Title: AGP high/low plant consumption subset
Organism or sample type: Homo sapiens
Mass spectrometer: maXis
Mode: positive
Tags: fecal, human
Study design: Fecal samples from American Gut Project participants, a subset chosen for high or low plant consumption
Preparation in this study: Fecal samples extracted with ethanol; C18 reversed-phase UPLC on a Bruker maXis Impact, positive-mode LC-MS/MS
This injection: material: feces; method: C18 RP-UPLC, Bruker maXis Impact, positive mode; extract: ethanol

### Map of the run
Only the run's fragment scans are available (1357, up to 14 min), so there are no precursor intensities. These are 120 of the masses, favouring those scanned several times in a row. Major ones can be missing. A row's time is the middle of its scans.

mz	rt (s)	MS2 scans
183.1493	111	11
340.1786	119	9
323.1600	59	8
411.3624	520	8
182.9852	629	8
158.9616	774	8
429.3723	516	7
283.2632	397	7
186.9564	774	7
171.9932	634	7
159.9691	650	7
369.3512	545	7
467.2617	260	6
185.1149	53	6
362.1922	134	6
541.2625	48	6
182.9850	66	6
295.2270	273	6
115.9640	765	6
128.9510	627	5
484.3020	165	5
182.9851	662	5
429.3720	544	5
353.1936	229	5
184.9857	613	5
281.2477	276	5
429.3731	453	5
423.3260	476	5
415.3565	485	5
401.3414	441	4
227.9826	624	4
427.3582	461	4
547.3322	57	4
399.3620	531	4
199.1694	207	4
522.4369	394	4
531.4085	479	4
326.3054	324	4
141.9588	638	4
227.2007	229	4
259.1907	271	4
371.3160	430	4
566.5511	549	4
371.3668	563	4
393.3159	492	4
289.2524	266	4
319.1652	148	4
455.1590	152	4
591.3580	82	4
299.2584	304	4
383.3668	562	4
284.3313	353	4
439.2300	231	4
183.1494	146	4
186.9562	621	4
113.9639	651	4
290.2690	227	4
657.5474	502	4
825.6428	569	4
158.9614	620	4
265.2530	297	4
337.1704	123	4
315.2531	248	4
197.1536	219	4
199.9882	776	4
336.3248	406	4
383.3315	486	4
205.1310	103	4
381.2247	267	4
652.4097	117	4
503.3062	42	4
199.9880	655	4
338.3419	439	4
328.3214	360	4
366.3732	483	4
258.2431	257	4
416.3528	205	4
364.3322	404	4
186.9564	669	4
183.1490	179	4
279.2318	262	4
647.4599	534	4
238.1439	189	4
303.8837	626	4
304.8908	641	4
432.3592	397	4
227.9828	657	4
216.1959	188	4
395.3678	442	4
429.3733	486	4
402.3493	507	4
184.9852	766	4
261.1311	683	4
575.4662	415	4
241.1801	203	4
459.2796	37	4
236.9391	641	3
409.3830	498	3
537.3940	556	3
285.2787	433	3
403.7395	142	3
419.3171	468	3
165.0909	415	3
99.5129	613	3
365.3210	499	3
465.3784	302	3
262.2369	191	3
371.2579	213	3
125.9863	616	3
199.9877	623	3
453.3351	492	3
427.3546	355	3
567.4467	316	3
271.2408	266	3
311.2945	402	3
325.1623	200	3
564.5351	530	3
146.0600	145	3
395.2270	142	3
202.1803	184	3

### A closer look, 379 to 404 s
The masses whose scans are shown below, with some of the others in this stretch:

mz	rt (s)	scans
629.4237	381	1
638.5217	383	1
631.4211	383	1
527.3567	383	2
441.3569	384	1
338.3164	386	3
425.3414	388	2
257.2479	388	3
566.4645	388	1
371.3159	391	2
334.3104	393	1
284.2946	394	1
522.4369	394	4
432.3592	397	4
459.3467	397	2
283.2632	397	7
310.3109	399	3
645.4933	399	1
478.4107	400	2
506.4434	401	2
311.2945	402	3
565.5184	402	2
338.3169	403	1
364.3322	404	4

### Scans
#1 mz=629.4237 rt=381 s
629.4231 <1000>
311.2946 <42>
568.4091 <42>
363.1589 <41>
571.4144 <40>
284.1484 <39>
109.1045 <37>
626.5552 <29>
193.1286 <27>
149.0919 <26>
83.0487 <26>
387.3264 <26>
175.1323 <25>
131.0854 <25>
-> The ion is C32H62NaO10+. This scan alone may not settle the call.

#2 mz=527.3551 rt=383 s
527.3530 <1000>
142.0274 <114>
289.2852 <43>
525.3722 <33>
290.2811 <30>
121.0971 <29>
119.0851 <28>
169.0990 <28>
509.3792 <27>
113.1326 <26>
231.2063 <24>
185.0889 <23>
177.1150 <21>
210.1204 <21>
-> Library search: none. No formula scored well. By mass alone: 121.0971 C4H13N2O2+, 119.0851 C9H11+, 113.1326 C8H17+.

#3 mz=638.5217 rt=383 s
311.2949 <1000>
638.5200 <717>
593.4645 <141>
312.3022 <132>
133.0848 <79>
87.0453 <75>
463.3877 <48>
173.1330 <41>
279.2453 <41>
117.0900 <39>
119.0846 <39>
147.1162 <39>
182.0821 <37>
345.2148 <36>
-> [M+NH4]+ of C34H68O9; a weak lead is CCCCCCCCCCCCCCCCCC(=O)OCCOCCOCCOCCOCCOCCOCCOCC or something close to it. This scan alone may not settle the call. Confidence 0.50.
Fragment ions:
638.5200 precursor
593.4645 C32H65O9+ (C2H7N lost)
311.2949 C20H39O2+
173.1330 C13H17+

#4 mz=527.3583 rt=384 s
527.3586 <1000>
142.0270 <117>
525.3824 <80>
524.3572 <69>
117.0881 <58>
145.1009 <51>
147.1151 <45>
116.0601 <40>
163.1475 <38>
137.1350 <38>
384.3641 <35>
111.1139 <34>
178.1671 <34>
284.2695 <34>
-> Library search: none. No formula scored well. By mass alone: 163.1475 C12H19+, 145.1009 C11H13+.

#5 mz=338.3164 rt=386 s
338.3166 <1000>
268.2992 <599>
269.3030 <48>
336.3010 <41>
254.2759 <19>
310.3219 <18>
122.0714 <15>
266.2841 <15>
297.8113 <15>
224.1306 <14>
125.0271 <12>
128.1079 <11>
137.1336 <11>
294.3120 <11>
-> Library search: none. Formula candidates: C20H40N3O+, score 0.54. If right, neutral C20H39N3O, [M+H]+.

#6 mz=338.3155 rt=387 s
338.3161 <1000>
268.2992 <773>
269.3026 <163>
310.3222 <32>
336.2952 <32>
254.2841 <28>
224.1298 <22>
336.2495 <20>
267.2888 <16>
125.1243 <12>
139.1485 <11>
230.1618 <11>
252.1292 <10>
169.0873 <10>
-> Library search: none. Formula candidates: C20H40N3O+, score 0.13.

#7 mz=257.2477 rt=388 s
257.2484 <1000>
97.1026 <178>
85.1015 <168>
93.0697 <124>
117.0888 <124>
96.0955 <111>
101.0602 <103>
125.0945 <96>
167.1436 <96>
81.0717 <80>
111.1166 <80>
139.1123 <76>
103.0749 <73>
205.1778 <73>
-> The ion is C16H33O2+.

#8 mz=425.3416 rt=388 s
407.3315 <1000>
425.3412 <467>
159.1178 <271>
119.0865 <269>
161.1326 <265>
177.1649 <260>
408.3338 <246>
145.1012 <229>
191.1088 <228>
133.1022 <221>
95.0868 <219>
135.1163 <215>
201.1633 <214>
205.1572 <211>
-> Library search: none. No formula scored well. Mass differences fit H2O to 407.3315. By mass alone: 161.1326 C12H17+, 145.1012 C11H13+, 135.1163 C10H15+.

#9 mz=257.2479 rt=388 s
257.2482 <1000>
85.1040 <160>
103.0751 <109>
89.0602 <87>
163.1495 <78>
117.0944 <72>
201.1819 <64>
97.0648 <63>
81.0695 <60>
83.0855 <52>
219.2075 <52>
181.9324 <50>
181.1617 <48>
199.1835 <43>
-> The ion is C16H33O2+.

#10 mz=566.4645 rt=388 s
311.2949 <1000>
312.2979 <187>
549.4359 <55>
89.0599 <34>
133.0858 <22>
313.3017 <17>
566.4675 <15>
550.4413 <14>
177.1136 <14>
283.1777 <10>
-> Likely CCCCCCCCCCCCCCCCCC(=O)OCCOCCOCCOCCOCCOCCO or a close isomer (C30H60O8, [M+NH4]+). Confidence 0.72. Class: Fatty Acyls.
Fragment ions:
566.4675 precursor
549.4359 C30H61O8+ (NH3 lost)
311.2949 C20H39O2+

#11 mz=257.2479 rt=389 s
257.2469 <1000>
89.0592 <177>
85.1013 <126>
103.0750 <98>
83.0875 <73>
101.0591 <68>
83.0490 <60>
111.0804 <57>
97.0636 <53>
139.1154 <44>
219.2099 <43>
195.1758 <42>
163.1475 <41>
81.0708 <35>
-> The ion is C16H33O2+. Confidence 0.99. Class: Fatty Acyls.
Fragment ions:
257.2469 precursor
111.0804 C7H11O+
103.0750 C5H11O2+ (C11H22 lost)
101.0591 C5H9O2+ (C11H24 lost)
85.1013 C6H13+ (C10H20O2 lost)
83.0490 C5H7O+
81.0708 C6H9+
Ranked candidates for C16H32O2 [M+H]+:
Methyl pentadecanoate, CCCCCCCCCCCCCCC(=O)OC: 0.21
Palmitic acid, CCCCCCCCCCCCCCCC(=O)O: 0.06
Ethyl myristate, CCCCCCCCCCCCCC(=O)OCC: 0.04
other: 0.69

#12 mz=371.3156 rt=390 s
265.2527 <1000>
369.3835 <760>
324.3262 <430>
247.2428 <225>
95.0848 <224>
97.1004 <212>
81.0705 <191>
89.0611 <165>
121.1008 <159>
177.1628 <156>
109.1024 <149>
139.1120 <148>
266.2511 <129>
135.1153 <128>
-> Ion formula probably C22H43O4+.

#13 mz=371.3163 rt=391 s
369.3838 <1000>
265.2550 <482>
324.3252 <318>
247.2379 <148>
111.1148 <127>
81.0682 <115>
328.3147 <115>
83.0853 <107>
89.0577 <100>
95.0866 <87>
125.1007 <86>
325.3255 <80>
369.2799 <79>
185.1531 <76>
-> Ion formula probably C22H43O4+. Much of the strong signal is not assigned to this ion.

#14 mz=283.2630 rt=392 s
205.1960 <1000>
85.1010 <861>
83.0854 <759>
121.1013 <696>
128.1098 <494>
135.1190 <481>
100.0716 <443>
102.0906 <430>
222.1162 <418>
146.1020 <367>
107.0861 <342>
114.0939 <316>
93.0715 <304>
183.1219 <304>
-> The ion is C18H35O2+. Possibly formed in the source. Confidence 0.98.
Fragment ions:
205.1960 C15H25+
121.1013 C9H13+
107.0861 C8H11+
85.1010 C6H13+ (C12H22O2 lost)
83.0854 C6H11+

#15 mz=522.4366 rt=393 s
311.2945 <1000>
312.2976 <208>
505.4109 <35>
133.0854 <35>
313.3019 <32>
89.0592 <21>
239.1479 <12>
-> The ion is C28H60NO7+. Much of the strong signal is not assigned to this ion.

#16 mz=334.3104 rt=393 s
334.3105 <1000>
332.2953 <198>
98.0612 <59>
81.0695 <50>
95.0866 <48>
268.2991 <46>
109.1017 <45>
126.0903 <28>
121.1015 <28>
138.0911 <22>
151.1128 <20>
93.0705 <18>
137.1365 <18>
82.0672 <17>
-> The ion is C22H40NO+.

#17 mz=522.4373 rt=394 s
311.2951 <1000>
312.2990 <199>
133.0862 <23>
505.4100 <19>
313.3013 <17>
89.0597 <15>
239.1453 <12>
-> The ion is C28H60NO7+. Much of the strong signal is not assigned to this ion.

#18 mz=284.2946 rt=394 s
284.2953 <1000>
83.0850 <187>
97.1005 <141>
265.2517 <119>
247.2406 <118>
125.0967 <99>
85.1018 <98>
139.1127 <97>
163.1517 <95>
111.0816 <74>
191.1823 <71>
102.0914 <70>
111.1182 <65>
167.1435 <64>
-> Ion C18H38NO+, likely [M+H]+ of C18H37NO; structure open.

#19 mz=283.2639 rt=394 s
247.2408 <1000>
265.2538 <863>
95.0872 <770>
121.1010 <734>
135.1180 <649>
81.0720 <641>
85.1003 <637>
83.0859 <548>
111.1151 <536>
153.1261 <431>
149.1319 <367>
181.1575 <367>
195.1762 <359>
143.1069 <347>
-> The ion is C18H35O2+.

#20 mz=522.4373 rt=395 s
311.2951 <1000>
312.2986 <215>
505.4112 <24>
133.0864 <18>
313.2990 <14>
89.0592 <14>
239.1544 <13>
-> The ion is C28H60NO7+. Much of the strong signal is not assigned to this ion.

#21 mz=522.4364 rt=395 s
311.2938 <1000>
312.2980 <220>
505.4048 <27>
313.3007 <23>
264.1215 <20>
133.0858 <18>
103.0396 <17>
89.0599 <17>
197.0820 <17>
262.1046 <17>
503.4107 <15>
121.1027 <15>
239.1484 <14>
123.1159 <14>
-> The ion is C28H60NO7+. Much of the strong signal is not assigned to this ion.

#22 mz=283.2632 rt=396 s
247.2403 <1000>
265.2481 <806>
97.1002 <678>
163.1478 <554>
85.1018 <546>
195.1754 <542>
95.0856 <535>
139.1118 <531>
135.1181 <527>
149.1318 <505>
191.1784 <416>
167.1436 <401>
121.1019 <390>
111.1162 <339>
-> The ion is C18H35O2+. This scan alone may not settle the call.

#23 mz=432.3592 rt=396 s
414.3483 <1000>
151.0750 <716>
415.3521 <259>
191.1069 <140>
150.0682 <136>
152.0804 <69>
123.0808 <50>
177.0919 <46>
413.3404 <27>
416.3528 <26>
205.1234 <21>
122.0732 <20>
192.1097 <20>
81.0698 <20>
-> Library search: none. Formula candidates: C26H46N3O2+, score 0.74. If right, neutral C26H45N3O2, [M+H]+. Assuming C26H46N3O2+: peaks explained: 414.3483 C26H44N3O+, 191.1069 C12H15O2+, 177.0919 C11H13O2+, 151.0750 C9H11O2+, 123.0808 C8H11O+. Mass differences fit H2O to 414.3483.

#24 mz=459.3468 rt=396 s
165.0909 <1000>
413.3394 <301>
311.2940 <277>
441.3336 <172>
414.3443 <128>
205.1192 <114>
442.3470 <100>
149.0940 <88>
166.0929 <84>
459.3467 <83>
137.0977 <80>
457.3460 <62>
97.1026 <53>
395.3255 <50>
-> Ion C29H47O4+, likely [M+H]+ of C29H46O4; structure open. Confidence 0.82. Class: Prenol lipids. This scan alone may not settle the call.
Fragment ions:
459.3467 precursor
311.2940 C20H39O2+ (C9H8O2 lost)
165.0909 C10H13O2+
Ranked candidates for C29H46O4 [M+H]+:
CC(=CCCC(C)CCCC(C)CCCC1(C)CCc2c(C)c(O)c(C)c(C)c2O1)C(=O)O (in silico): 0.06
Cc1c(C)c2c(c(C=O)c1O)CCC(C)(C(=O)CCC(C)CCCC(C)CCCC(C)C)O2: 0.04
other: 0.90

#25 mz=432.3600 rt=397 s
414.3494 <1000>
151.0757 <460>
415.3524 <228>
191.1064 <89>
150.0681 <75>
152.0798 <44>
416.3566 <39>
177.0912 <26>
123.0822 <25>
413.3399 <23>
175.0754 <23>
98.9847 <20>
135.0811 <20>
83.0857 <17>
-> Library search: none. Formula candidates: C24H51NO3P+, score 0.19; C26H46N3O2+, score 0.09. Mass differences fit H2O to 414.3494.

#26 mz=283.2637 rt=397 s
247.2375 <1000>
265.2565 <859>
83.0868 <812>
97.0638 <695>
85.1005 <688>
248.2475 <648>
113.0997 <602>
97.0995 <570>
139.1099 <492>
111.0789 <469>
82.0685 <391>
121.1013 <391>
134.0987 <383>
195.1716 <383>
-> The ion is C18H35O2+. Much of the strong signal is not assigned to this ion.

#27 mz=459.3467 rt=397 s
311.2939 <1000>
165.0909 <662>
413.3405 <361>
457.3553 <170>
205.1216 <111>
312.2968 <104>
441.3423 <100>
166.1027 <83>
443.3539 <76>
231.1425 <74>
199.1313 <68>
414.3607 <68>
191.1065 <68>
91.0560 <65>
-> Ion C29H47O4+, likely [M+H]+ of C29H46O4; structure open. Confidence 0.84. Class: Prenol lipids.
Fragment ions:
413.3405 C28H45O2+ (CH2O2 lost)
311.2939 C20H39O2+ (C9H8O2 lost)
205.1216 C13H17O2+
191.1065 C12H15O2+
165.0909 C10H13O2+
Ranked candidates for C29H46O4 [M+H]+:
CC(=CCCC(C)CCCC(C)CCCC1(C)CCc2c(C)c(O)c(C)c(C)c2O1)C(=O)O (in silico): 0.08
Cc1c(C)c2c(c(C=O)c1O)CCC(C)(C(=O)CCC(C)CCCC(C)CCCC(C)C)O2: 0.05
other: 0.87

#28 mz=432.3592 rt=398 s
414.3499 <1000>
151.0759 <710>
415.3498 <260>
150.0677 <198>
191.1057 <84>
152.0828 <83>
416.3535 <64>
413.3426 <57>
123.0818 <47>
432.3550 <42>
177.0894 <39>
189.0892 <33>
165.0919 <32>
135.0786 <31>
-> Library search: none. Formula candidates: C26H46N3O2+, score 0.29; C24H51NO3P+, score 0.18. Mass differences fit H2O to 414.3499. By mass alone: 151.0759 C9H11O2+.

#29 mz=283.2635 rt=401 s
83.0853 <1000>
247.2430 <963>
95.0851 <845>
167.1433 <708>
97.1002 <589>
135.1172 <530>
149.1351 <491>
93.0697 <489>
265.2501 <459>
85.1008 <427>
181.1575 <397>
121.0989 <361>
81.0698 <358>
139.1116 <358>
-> The ion is C18H35O2+. Confidence 1.00.
Fragment ions:
247.2430 C18H31+ (2 H2O lost)
167.1433 C11H19O+ (C7H16O lost)
139.1116 C9H15O+ (C9H20O lost)
135.1172 C10H15+
95.0851 C7H11+ (C11H24O2 lost)
93.0697 C7H9+
85.1008 C6H13+ (C12H22O2 lost)
83.0853 C6H11+
81.0698 C6H9+

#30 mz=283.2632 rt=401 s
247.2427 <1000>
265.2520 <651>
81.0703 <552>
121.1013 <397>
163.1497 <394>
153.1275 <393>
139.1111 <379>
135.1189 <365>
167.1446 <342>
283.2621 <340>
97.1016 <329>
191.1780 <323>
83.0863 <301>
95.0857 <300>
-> The ion is C18H35O2+. Confidence 1.00.
Fragment ions:
283.2621 precursor
265.2520 C18H33O+ (H2O lost)
247.2427 C18H31+ (2 H2O lost)
153.1275 C10H17O+ (C8H18O lost)
139.1111 C9H15O+ (C9H20O lost)
121.1013 C9H13+
97.1016 C7H13+ (C11H22O2 lost)
95.0857 C7H11+ (C11H24O2 lost)
83.0863 C6H11+
81.0703 C6H9+

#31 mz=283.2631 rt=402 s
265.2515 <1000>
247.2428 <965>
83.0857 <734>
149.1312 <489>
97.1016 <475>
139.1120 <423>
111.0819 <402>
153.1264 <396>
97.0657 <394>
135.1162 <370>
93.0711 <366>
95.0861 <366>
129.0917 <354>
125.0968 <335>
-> The ion is C18H35O2+. This scan alone may not settle the call.

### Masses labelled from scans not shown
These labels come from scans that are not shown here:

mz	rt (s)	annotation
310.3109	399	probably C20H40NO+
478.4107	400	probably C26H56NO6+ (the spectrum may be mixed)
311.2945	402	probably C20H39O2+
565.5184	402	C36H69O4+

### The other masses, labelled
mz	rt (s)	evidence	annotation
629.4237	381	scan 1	probably C32H62NaO10+
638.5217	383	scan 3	tentatively CCCCCCCCCCCCCCCCCC(=O)OCCOCCOCCOCCOCCOCCOCCOCC or an isomer, C34H68O9 [M+NH4]+, usually a lab contaminant
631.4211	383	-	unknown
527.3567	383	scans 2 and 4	unknown
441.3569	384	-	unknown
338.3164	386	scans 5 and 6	unknown
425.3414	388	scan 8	unknown
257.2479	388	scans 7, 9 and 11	probably C16H33O2+
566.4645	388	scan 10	likely CCCCCCCCCCCCCCCCCC(=O)OCCOCCOCCOCCOCCOCCO or an isomer, C30H60O8 [M+NH4]+, usually a lab contaminant
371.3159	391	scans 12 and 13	tentatively C22H43O4+
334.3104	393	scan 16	probably C22H40NO+
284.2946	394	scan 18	probably C18H37NO [M+H]+
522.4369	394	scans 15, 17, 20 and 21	probably C28H60NO7+ (the spectrum may be mixed)
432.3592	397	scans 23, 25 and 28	unknown
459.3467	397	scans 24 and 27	probably C29H46O4 [M+H]+
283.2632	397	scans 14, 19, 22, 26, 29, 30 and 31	C18H35O2+
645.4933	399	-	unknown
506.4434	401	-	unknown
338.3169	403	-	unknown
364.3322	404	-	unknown